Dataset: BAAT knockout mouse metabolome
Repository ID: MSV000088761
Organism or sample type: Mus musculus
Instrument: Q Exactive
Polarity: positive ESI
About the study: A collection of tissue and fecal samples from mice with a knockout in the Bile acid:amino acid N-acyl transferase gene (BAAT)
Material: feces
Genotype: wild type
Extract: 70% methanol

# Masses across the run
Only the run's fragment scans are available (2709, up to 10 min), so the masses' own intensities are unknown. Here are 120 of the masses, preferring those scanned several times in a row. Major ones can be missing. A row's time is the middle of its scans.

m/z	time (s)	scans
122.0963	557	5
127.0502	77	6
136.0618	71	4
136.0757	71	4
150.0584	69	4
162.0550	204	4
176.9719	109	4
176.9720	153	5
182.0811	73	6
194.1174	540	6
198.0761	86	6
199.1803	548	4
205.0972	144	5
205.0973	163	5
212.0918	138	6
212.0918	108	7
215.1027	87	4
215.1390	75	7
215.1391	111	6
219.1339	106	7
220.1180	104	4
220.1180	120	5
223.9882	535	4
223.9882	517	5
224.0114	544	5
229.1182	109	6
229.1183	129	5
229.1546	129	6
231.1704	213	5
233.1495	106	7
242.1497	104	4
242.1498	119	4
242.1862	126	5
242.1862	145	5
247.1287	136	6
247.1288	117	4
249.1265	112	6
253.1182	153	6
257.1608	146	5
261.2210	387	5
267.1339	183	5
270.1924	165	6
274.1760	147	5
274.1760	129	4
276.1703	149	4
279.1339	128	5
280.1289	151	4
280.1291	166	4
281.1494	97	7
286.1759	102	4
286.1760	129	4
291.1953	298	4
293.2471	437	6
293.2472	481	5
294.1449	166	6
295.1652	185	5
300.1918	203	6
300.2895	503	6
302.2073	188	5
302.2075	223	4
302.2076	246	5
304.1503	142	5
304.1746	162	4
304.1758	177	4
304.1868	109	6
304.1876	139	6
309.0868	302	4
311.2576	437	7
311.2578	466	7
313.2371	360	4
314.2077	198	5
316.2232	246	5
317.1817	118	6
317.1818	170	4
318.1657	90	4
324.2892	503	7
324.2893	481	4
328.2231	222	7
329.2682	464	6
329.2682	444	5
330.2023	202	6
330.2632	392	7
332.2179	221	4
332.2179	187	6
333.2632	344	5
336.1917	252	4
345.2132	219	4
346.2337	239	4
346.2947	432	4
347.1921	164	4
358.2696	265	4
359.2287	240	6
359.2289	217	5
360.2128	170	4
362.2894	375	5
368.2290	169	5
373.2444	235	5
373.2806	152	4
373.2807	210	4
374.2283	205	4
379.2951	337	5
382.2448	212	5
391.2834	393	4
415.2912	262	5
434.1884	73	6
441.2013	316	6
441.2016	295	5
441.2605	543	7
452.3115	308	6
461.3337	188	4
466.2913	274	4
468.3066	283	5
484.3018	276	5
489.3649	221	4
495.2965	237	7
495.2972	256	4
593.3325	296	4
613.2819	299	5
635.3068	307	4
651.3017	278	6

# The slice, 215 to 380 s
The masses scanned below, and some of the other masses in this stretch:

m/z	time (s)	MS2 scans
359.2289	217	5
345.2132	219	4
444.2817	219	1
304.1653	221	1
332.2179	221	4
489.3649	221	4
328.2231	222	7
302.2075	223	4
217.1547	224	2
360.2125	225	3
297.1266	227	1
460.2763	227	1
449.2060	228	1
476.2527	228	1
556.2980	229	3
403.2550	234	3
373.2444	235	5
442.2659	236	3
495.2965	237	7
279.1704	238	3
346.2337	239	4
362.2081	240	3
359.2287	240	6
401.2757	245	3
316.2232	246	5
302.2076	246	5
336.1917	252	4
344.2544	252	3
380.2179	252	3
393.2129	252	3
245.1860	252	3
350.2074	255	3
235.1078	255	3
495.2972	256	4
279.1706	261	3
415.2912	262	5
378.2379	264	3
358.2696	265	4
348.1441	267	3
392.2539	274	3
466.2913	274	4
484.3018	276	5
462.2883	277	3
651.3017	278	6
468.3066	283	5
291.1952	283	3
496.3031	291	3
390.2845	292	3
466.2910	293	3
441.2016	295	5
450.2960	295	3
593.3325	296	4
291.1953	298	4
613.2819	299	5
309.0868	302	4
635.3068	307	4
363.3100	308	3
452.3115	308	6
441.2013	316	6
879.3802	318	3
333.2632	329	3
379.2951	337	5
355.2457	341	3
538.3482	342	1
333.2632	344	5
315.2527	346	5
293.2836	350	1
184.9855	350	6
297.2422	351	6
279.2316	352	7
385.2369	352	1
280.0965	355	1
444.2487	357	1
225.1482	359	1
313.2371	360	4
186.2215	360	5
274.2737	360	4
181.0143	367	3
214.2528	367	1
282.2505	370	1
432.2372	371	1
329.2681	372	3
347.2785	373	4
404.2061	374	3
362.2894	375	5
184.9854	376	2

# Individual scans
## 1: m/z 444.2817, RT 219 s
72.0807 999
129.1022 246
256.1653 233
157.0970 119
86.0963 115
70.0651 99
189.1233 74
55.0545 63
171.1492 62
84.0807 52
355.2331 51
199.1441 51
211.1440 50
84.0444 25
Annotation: C20H38N5O6+; most likely C20H37N5O6 as [M+H]+. No structure assigned. Class: Carboxylic acids and derivatives.
Peak formulas, by exact mass: 355.2331 C17H31N4O4+ loss of C3H7NO2 | 256.1653 C12H22N3O3+ | 211.1440 C11H19N2O2+ | 199.1441 C10H19N2O2+ | 189.1233 C8H17N2O3+ | 171.1492 C9H19N2O+ | 157.0970 C7H13N2O2+ | 129.1022 C6H13N2O+ | 86.0963 C5H12N+ | 84.0807 C5H10N+ | 72.0807 C4H10N+ | 70.0651 C4H8N+ | 55.0545 C4H7+
Possible structures for C20H37N5O6 [M+H]+ (probability): CC(NC(=O)C(NC(=O)C(NC(=O)C(NC(=O)CN)C(C)C)C(C)C)C(C)C)C(=O)O (in silico) (0.12) | CC(NC(=O)C(NC(=O)C(NC(=O)CN)C(C)C)C(C)C)C(=O)NC(C(=O)O)C(C)C (in silico) (0.03) | not listed (0.85)

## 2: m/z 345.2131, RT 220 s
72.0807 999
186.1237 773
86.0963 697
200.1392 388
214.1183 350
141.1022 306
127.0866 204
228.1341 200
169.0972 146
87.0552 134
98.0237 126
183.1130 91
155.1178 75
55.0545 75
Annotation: C15H29N4O5+; most likely C15H28N4O5 as [M+H]+. No structure assigned.
Peak formulas, by exact mass: 228.1341 C10H18N3O3+ | 214.1183 C9H16N3O3+ | 200.1392 C9H18N3O2+ | 186.1237 C8H16N3O2+ | 183.1130 C9H15N2O2+ | 169.0972 C8H13N2O2+ | 155.1178 C8H15N2O+ | 141.1022 C7H13N2O+ | 127.0866 C6H11N2O+ | 98.0237 C4H4NO2+ | 87.0552 C3H7N2O+ | 86.0963 C5H12N+ | 72.0807 C4H10N+ | 55.0545 C4H7+
Possible structures for C15H28N4O5 [M+H]+ (probability): Asn-Val-Ile, CCC(C)C(NC(=O)C(NC(=O)C(N)CC(N)=O)C(C)C)C(=O)O (0.11) | Asn-Val-Leu, CC(C)CC(NC(=O)C(NC(=O)C(N)CC(N)=O)C(C)C)C(=O)O (0.05) | not listed (0.84)

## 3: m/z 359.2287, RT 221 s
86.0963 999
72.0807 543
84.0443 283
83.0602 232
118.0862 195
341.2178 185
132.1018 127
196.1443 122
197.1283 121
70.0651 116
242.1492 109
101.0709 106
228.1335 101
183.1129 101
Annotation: C16H31N4O5+; most likely C16H30N4O5 as [M+H]+. No structure assigned.
Peak formulas, by exact mass: 341.2178 C16H29N4O4+ loss of H2O | 242.1492 C11H20N3O3+ | 228.1335 C10H18N3O3+ | 197.1283 C10H17N2O2+ | 196.1443 C10H18N3O+ | 183.1129 C9H15N2O2+ | 132.1018 C6H14NO2+ | 118.0862 C5H12NO2+ | 101.0709 C4H9N2O+ | 86.0963 C5H12N+ | 84.0443 C4H6NO+ | 83.0602 C4H7N2+ | 72.0807 C4H10N+ | 70.0651 C4H8N+
Possible structures for C16H30N4O5 [M+H]+ (probability): Gln-Leu-Val, CC(C)CC(NC(=O)C(N)CCC(N)=O)C(=O)NC(C(=O)O)C(C)C (0.12) | Gln-Ile-Val, CCC(C)C(NC(=O)C(N)CCC(N)=O)C(=O)NC(C(=O)O)C(C)C (0.08) | not listed (0.80)

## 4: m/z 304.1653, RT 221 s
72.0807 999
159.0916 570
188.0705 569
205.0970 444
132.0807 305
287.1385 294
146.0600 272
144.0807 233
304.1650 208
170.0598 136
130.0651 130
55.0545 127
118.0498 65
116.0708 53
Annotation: Formula C16H21N3O3, ion [M+H]+. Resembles Val-trp (CC(C)C(N)C(=O)NC(Cc1c[nH]c2ccccc12)C(=O)O) but not peak for peak; possibly an isomer. Belongs to Organic acids and derivatives / Carboxylic acids and derivatives.
Peak formulas, by exact mass: 304.1650 C16H22N3O3+ precursor | 287.1385 C16H19N2O3+ loss of NH3 | 205.0970 C11H13N2O2+ loss of C5H9NO | 188.0705 C11H10NO2+ | 170.0598 C11H8NO+ | 159.0916 C10H11N2+ | 146.0600 C9H8NO+ | 144.0807 C10H10N+ | 132.0807 C9H10N+ | 130.0651 C9H8N+ | 116.0708 C5H10NO2+ | 72.0807 C4H10N+ | 55.0545 C4H7+

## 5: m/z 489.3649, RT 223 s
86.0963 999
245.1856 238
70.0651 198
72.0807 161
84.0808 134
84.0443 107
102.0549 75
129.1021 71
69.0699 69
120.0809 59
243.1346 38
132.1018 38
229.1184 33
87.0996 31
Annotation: Ion formula C24H49N4O6+; adduct and structure open. Class: Carboxylic acids and derivatives.
Peak formulas, by exact mass: 245.1856 C12H25N2O3+ | 129.1021 C6H13N2O+ | 120.0809 C8H10N+ | 102.0549 C4H8NO2+ | 86.0963 C5H12N+ | 84.0808 C5H10N+ | 84.0443 C4H6NO+ | 72.0807 C4H10N+ | 70.0651 C4H8N+ | 69.0699 C5H9+
Possible structures for C12H24N2O3 [2M+H]+ (probability): H-Leu-Ile-OH, CCC(C)C(NC(=O)C(N)CC(C)C)C(=O)O (0.27) | Leucylleucine, CC(C)CC(N)C(=O)NC(CC(C)C)C(=O)O (0.13) | Isoleucylisoleucine, CCC(C)C(N)C(=O)NC(C(=O)O)C(C)CC (0.11) | H-Ile-Leu-OH, CCC(C)C(N)C(=O)NC(CC(C)C)C(=O)O (0.09) | not listed (0.40)

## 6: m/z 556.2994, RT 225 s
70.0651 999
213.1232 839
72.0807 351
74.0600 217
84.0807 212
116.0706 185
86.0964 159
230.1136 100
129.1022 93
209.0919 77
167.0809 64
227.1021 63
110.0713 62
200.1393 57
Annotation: C25H42N5O9+; most likely C25H41N5O9 as [M+H]+. No structure assigned. Class: Polypeptides.
Peak formulas, by exact mass: 230.1136 C9H16N3O4+ | 227.1021 C10H15N2O4+ | 213.1232 C10H17N2O3+ | 209.0919 C10H13N2O3+ | 200.1393 C9H18N3O2+ | 167.0809 C8H11N2O2+ | 129.1022 C6H13N2O+ | 116.0706 C5H10NO2+ | 110.0713 C5H8N3+ | 86.0964 C5H12N+ | 84.0807 C5H10N+ | 74.0600 C3H8NO+ | 72.0807 C4H10N+ | 70.0651 C4H8N+
Possible structures for C25H41N5O9 [M+H]+ (probability): CC(=O)NC(C(=O)NC(C(=O)NC(C(=O)N1CCCC1C(=O)N1CCCC1C(=O)O)C(C)C)C(C)O)C(C)O (in silico) (0.20) | not listed (0.80)

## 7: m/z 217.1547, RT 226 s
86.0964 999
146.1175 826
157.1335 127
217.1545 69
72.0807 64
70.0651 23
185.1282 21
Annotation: C10H21N2O3+; most likely C10H20N2O3 as [M+H]+. No structure assigned. Class: Carboxylic acids and derivatives.
Peak formulas, by exact mass: 217.1545 C10H21N2O3+ precursor | 157.1335 C8H17N2O+ loss of C2H4O2 | 146.1175 C7H16NO2+ loss of C3H5NO | 86.0964 C5H12N+ | 72.0807 C4H10N+

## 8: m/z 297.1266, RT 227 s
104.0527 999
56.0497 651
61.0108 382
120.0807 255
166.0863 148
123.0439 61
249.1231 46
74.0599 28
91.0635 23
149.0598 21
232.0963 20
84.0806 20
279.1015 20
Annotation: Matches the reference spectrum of H-Met-Phe-OH. Formula C14H20N2O3S, ion [M+H]+, structure S(C)CCC(N)C(=O)NC(Cc1ccccc1)C(=O)O. Stereochemistry is not determined. Belongs to Organic acids and derivatives > Carboxylic acids and derivatives.
Peak formulas, by exact mass: 249.1231 C13H17N2O3+ loss of CH4S | 232.0963 C13H14NO3+ | 166.0863 C9H12NO2+ | 120.0807 C8H10N+ phenylalanine immonium | 104.0527 C4H10NS+ | 84.0806 C5H10N+ | 74.0599 C3H8NO+ | 61.0108 C2H5S+ | 56.0497 C3H6N+

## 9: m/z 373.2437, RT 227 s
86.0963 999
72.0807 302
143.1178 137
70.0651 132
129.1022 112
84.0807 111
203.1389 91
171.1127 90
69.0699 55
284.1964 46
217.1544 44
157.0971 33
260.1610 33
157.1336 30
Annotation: C17H33N4O5+; most likely C17H32N4O5 as [M+H]+. No structure assigned. Class: Polypeptides.
Peak formulas, by exact mass: 284.1964 C14H26N3O3+ loss of C3H7NO2 | 217.1544 C10H21N2O3+ | 203.1389 C9H19N2O3+ | 171.1127 C8H15N2O2+ | 143.1178 C7H15N2O+ | 129.1022 C6H13N2O+ | 86.0963 C5H12N+ | 84.0807 C5H10N+ | 72.0807 C4H10N+ | 70.0651 C4H8N+ | 69.0699 C5H9+
Possible structures for C17H32N4O5 [M+H]+ (probability): CCC(C)C(NC(=O)C(C)NC(=O)C(N)C(C)C)C(=O)NC(C)C(=O)O (0.10) | CCC(C)C(NC(=O)C(NC(=O)C(C)N)C(C)C)C(=O)NC(C)C(=O)O (0.06) | CCC(C)C(NC(=O)CN)C(=O)NC(CC(C)C)C(=O)NC(C)C(=O)O (0.05) | not listed (0.79)

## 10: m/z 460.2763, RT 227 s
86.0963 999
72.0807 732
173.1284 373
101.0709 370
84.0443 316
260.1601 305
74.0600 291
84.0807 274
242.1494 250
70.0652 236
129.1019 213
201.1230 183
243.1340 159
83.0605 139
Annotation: C20H38N5O7+; most likely C20H37N5O7 as [M+H]+. No structure assigned.
Peak formulas, by exact mass: 260.1601 C11H22N3O4+ | 243.1340 C11H19N2O4+ | 242.1494 C11H20N3O3+ | 201.1230 C9H17N2O3+ | 173.1284 C8H17N2O2+ | 129.1019 C6H13N2O+ | 101.0709 C4H9N2O+ | 86.0963 C5H12N+ | 84.0807 C5H10N+ | 84.0443 C4H6NO+ | 83.0605 C4H7N2+ | 74.0600 C3H8NO+ | 72.0807 C4H10N+ | 70.0652 C4H8N+

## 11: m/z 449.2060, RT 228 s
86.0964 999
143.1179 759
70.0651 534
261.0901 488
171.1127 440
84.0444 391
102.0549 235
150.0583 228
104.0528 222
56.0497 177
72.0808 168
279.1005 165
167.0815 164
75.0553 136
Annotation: C18H33N4O7S+; most likely C18H32N4O7S as [M+H]+. No structure assigned. Class: Polypeptides.
Peak formulas, by exact mass: 279.1005 C10H19N2O5S+ | 261.0901 C10H17N2O4S+ | 171.1127 C8H15N2O2+ | 167.0815 C8H11N2O2+ | 150.0583 C5H12NO2S+ | 143.1179 C7H15N2O+ | 104.0528 C4H10NS+ | 102.0549 C4H8NO2+ | 86.0964 C5H12N+ | 84.0444 C4H6NO+ | 75.0553 C2H7N2O+ | 72.0808 C4H10N+ | 70.0651 C4H8N+ | 56.0497 C3H6N+
Possible structures for C18H32N4O7S [M+H]+ (probability): CCC(C)C(NC(=O)CN)C(=O)NC(CCC(=O)O)C(=O)NC(CCSC)C(=O)O (in silico) (0.14) | not listed (0.86)

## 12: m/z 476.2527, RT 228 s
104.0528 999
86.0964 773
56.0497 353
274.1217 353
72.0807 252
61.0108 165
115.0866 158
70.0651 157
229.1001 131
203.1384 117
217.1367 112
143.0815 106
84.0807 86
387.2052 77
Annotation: C20H38N5O6S+; most likely C20H37N5O6S as [M+H]+. No structure assigned.
Peak formulas, by exact mass: 387.2052 C17H31N4O4S+ loss of C3H7NO2 | 274.1217 C11H20N3O3S+ | 217.1367 C10H21N2OS+ | 203.1384 C9H19N2O3+ | 143.0815 C6H11N2O2+ | 115.0866 C5H11N2O+ | 104.0528 C4H10NS+ | 86.0964 C5H12N+ | 84.0807 C5H10N+ | 72.0807 C4H10N+ | 70.0651 C4H8N+ | 61.0108 C2H5S+ | 56.0497 C3H6N+

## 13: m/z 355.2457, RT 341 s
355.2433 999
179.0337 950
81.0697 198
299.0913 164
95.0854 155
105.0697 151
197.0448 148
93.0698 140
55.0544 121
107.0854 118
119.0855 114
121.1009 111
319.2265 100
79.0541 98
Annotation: Best ion formula, uncertain: C18H36NaO5+. This scan alone may not settle the call.

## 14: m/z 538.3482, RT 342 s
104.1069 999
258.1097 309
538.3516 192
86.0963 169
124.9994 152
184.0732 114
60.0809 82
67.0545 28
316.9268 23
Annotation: Tentatively the lipid LPC 18:1;O (C26H52NO8P, [M+H]+).
Peak formulas, by exact mass: 538.3516 C26H53NO8P+ precursor | 258.1097 C8H21NO6P+ | 184.0732 C5H15NO4P+ | 124.9994 C2H6O4P+ | 104.1069 C5H14NO+ | 86.0963 C5H12N+ | 60.0809 C3H10N+

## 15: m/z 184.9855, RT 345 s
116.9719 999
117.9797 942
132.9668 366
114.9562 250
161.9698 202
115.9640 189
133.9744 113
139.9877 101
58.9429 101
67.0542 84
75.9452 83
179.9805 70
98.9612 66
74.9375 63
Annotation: Likely inorganic or metal-containing ion.

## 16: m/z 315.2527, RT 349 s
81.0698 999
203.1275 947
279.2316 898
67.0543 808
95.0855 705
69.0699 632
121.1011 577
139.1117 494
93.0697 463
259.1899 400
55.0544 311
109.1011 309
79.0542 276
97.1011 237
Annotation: Tentatively the lipid FA 18:1;O2 (C18H34O4, [M+H]+).
Peak formulas, by exact mass: 279.2316 C18H31O2+ loss of 2 H2O | 259.1899 C14H27O4+ loss of C4H8 | 203.1275 C10H19O4+ | 139.1117 C9H15O+ | 121.1011 C9H13+ | 109.1011 C8H13+ | 97.1011 C7H13+ | 95.0855 C7H11+ | 93.0697 C7H9+ | 81.0698 C6H9+ | 79.0542 C6H7+ | 69.0699 C5H9+ | 67.0543 C5H7+ | 55.0544 C4H7+

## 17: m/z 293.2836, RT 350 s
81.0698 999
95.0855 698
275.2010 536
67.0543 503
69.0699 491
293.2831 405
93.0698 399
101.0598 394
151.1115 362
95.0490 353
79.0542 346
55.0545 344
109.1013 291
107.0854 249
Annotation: Best ion formula, uncertain: C20H37O+.
Peak formulas, by exact mass: 293.2831 C20H37O+ precursor | 151.1115 C10H15O+ | 109.1013 C8H13+ | 107.0854 C8H11+ | 95.0855 C7H11+ | 95.0490 C6H7O+ | 93.0698 C7H9+ | 81.0698 C6H9+ | 79.0542 C6H7+ | 69.0699 C5H9+ | 67.0543 C5H7+ | 55.0545 C4H7+

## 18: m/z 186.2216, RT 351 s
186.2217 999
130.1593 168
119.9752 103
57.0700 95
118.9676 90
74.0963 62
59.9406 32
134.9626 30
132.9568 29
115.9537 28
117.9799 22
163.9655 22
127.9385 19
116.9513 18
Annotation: Ion formula C12H28N+; adduct and structure open.

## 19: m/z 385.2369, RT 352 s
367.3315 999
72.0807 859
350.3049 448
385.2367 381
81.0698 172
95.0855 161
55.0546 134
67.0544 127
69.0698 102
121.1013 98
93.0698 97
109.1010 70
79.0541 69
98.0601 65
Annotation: Ion formula C24H33O4+; adduct and structure open. This scan alone may not settle the call. Some main peaks are unassigned, so the spectrum may be mixed.

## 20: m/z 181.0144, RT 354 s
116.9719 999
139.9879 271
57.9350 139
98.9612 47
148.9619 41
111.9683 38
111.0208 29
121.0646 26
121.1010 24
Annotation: Likely inorganic or metal-containing ion.

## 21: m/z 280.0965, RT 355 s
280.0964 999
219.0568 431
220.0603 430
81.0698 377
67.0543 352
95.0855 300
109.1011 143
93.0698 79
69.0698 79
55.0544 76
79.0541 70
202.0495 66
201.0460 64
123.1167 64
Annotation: Neutral losses: C6H6 to 202.0495. Low-mass fragments fit 109.1011 C8H13+, 95.0855 C7H11+, 93.0698 C7H9+, 81.0698 C6H9+, 79.0541 C6H7+, 69.0698 C5H9+, 67.0543 C5H7+, 55.0544 C4H7+. No confident formula. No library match.

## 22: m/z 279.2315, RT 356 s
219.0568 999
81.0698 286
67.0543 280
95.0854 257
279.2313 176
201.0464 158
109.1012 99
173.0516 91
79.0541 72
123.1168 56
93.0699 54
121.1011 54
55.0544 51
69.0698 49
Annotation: Ion formula C18H31O2+; adduct and structure open.

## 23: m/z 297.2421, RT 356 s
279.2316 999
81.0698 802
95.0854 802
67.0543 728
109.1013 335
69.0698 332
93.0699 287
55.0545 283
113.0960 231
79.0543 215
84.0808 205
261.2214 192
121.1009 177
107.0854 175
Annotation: Neutral losses: H2O to 279.2316, 2 H2O to 261.2214. Low-mass fragments fit 121.1009 C9H13+, 113.0960 C7H13O+, 109.1013 C8H13+, 107.0854 C8H11+, 95.0854 C7H11+, 93.0699 C7H9+, 84.0808 C5H10N+, 81.0698 C6H9+, 79.0543 C6H7+, 69.0698 C5H9+, 67.0543 C5H7+, 55.0545 C4H7+. Often a marker: 84.0808 (lysine or pipecolate immonium); isomers are possible. No confident formula. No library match.

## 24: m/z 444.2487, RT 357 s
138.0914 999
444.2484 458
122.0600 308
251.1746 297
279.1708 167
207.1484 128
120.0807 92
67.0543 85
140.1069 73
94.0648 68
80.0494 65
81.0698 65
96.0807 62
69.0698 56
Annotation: Ranked ion formulas (unconfirmed): C24H34N3O5+, score 0.70. If right, neutral C24H33N3O5, [M+H]+. If C24H34N3O5+: peaks explained: 279.1708 C15H23N2O3+, 251.1746 C14H23N2O2+, 207.1484 C12H19N2O+, 140.1069 C8H14NO+, 138.0914 C8H12NO+, 122.0600 C7H8NO+, 120.0807 C8H10N+, 96.0807 C6H10N+, 94.0648 C6H8N+, 81.0698 C6H9+, 80.0494 C5H6N+, 69.0698 C5H9+, 67.0543 C5H7+. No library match.

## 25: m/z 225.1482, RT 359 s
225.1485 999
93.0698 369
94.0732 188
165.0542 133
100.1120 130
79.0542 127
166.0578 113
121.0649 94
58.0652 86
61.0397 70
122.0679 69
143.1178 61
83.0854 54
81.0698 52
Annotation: C13H21O3+; most likely C13H20O3 as [M+H]+. No structure assigned.

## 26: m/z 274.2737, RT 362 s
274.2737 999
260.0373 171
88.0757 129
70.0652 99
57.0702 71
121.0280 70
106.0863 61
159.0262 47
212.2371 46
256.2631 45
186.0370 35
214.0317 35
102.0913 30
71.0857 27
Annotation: Ion formula C16H36NO2+; adduct and structure open. Class: Fatty Acyls.
Peak formulas, by exact mass: 274.2737 C16H36NO2+ precursor | 256.2631 C16H34NO+ loss of H2O | 212.2371 C14H30N+ loss of C2H6O2 | 71.0857 C5H11+ | 57.0702 C4H9+

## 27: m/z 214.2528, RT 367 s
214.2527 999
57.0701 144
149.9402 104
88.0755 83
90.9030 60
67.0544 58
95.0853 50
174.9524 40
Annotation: Ion formula C14H32N+; adduct and structure open.

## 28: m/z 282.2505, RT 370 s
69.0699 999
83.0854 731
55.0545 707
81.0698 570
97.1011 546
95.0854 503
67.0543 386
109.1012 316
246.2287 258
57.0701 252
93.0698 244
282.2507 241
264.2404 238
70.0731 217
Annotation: Ion formula C18H33O2+; adduct and structure open. The selected precursor is its M+1 isotope peak.

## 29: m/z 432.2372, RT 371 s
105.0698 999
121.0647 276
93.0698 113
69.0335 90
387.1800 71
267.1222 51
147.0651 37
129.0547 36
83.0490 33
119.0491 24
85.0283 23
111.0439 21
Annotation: Best ion formula, uncertain: C24H34NO6+.
Peak formulas, by exact mass: 387.1800 C22H27O6+ loss of C2H7N | 267.1222 C14H19O5+ | 121.0647 C8H9O+ | 105.0698 C8H9+ | 93.0698 C7H9+ | 69.0335 C4H5O+

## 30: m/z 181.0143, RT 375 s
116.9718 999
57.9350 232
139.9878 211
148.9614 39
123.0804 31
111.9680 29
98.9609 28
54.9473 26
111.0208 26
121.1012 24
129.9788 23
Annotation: Likely inorganic or metal-containing ion.

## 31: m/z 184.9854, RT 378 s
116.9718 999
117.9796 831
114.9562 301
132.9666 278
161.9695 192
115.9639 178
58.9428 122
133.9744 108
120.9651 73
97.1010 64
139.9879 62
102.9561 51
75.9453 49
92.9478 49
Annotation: Likely inorganic or metal-containing ion.

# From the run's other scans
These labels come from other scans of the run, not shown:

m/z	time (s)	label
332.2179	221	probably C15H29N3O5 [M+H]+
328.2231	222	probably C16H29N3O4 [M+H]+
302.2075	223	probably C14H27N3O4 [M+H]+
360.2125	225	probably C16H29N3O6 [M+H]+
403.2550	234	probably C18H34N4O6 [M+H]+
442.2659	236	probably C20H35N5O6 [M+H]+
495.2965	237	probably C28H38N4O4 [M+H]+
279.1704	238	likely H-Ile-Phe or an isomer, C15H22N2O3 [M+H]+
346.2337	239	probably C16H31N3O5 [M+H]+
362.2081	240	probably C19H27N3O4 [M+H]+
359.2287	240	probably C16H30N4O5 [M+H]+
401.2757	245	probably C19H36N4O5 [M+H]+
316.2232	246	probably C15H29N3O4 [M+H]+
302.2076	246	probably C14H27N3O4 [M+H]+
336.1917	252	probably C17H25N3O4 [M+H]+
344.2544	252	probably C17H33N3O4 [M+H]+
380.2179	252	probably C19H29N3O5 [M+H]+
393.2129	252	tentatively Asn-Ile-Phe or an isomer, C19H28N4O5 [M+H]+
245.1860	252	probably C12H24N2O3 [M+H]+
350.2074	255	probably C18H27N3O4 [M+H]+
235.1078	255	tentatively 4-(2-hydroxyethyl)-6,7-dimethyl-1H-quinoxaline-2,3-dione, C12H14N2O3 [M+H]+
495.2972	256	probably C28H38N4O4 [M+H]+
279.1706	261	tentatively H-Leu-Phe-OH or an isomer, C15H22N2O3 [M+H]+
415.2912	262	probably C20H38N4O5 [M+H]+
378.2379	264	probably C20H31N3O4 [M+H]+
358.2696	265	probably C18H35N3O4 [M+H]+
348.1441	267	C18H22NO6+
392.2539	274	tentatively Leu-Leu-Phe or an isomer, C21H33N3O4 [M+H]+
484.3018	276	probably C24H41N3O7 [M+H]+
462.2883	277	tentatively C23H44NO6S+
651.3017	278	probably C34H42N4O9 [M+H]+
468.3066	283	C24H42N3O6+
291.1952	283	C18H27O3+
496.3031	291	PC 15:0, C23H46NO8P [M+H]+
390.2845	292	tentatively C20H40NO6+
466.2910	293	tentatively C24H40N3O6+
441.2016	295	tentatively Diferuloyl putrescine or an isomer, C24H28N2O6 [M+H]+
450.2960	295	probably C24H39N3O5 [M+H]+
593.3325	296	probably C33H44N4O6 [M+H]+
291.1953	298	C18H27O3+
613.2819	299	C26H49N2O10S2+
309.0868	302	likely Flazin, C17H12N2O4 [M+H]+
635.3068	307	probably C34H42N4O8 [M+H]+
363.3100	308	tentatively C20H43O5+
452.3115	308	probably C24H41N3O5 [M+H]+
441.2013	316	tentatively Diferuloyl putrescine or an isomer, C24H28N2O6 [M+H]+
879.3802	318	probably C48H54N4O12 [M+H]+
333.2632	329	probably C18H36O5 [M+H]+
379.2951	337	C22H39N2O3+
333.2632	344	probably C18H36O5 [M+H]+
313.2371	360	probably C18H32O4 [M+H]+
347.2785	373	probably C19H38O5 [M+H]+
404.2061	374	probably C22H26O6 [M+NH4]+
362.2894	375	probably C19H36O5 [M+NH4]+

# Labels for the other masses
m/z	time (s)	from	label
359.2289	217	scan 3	probably C16H30N4O5 [M+H]+
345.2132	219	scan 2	probably C15H28N4O5 [M+H]+
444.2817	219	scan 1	probably C20H37N5O6 [M+H]+
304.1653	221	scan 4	tentatively Val-trp or an isomer, C16H21N3O3 [M+H]+
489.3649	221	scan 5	C24H49N4O6+
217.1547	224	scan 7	probably C10H20N2O3 [M+H]+
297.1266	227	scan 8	putatively H-Met-Phe-OH, C14H20N2O3S [M+H]+
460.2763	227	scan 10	probably C20H37N5O7 [M+H]+
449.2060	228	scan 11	probably C18H32N4O7S [M+H]+
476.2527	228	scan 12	probably C20H37N5O6S [M+H]+
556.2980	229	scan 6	probably C25H41N5O9 [M+H]+
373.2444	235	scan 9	probably C17H32N4O5 [M+H]+
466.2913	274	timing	probably [M+H-H2O]+ of the molecule that gives 484.3018 (C24H41N3O7)
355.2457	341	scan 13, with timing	probably [M+Na]+ of the molecule that gives 333.2632 (C18H36O5)
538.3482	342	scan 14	tentatively LPC 18:1;O, C26H52NO8P [M+H]+
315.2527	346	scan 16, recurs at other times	tentatively FA 18:1;O2, C18H34O4 [M+H]+ (perhaps background, or a peak's tail)
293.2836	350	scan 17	tentatively C20H37O+
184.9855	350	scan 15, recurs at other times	probably an inorganic or metal-containing ion (perhaps background, or a peak's tail)
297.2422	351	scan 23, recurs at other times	unknown (perhaps background, or a peak's tail)
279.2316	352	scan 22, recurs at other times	probably C18H31O2+ (perhaps background, or a peak's tail)
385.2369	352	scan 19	probably C24H33O4+ (the spectrum may be mixed)
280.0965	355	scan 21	unknown
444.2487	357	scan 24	unknown
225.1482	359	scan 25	probably C13H20O3 [M+H]+
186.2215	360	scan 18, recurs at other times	probably C12H28N+ (perhaps background, or a peak's tail)
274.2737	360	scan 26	C16H36NO2+
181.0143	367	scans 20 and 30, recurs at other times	probably an inorganic or metal-containing ion (perhaps background, or a peak's tail)
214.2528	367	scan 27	probably C14H32N+
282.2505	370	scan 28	perhaps an isotope peak of C18H33O2+
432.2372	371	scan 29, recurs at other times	tentatively C24H34NO6+ (perhaps background, or a peak's tail)
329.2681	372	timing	probably [M+H-H2O]+ of the molecule that gives 347.2785 (C19H38O5)
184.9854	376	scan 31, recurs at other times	probably an inorganic or metal-containing ion (perhaps background, or a peak's tail)

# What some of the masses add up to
- At 276 s, 2 masses probably come from one molecule, C24H41N3O7: 484.3018 [M+H]+ and 466.2913 [M+H-H2O]+.
- At 344 s, 2 masses probably come from one molecule, C18H36O5: 333.2632 [M+H]+ and 355.2457 [M+Na]+.
- At 373 s, 2 masses probably come from one molecule, C19H38O5: 347.2785 [M+H]+ and 329.2681 [M+H-H2O]+.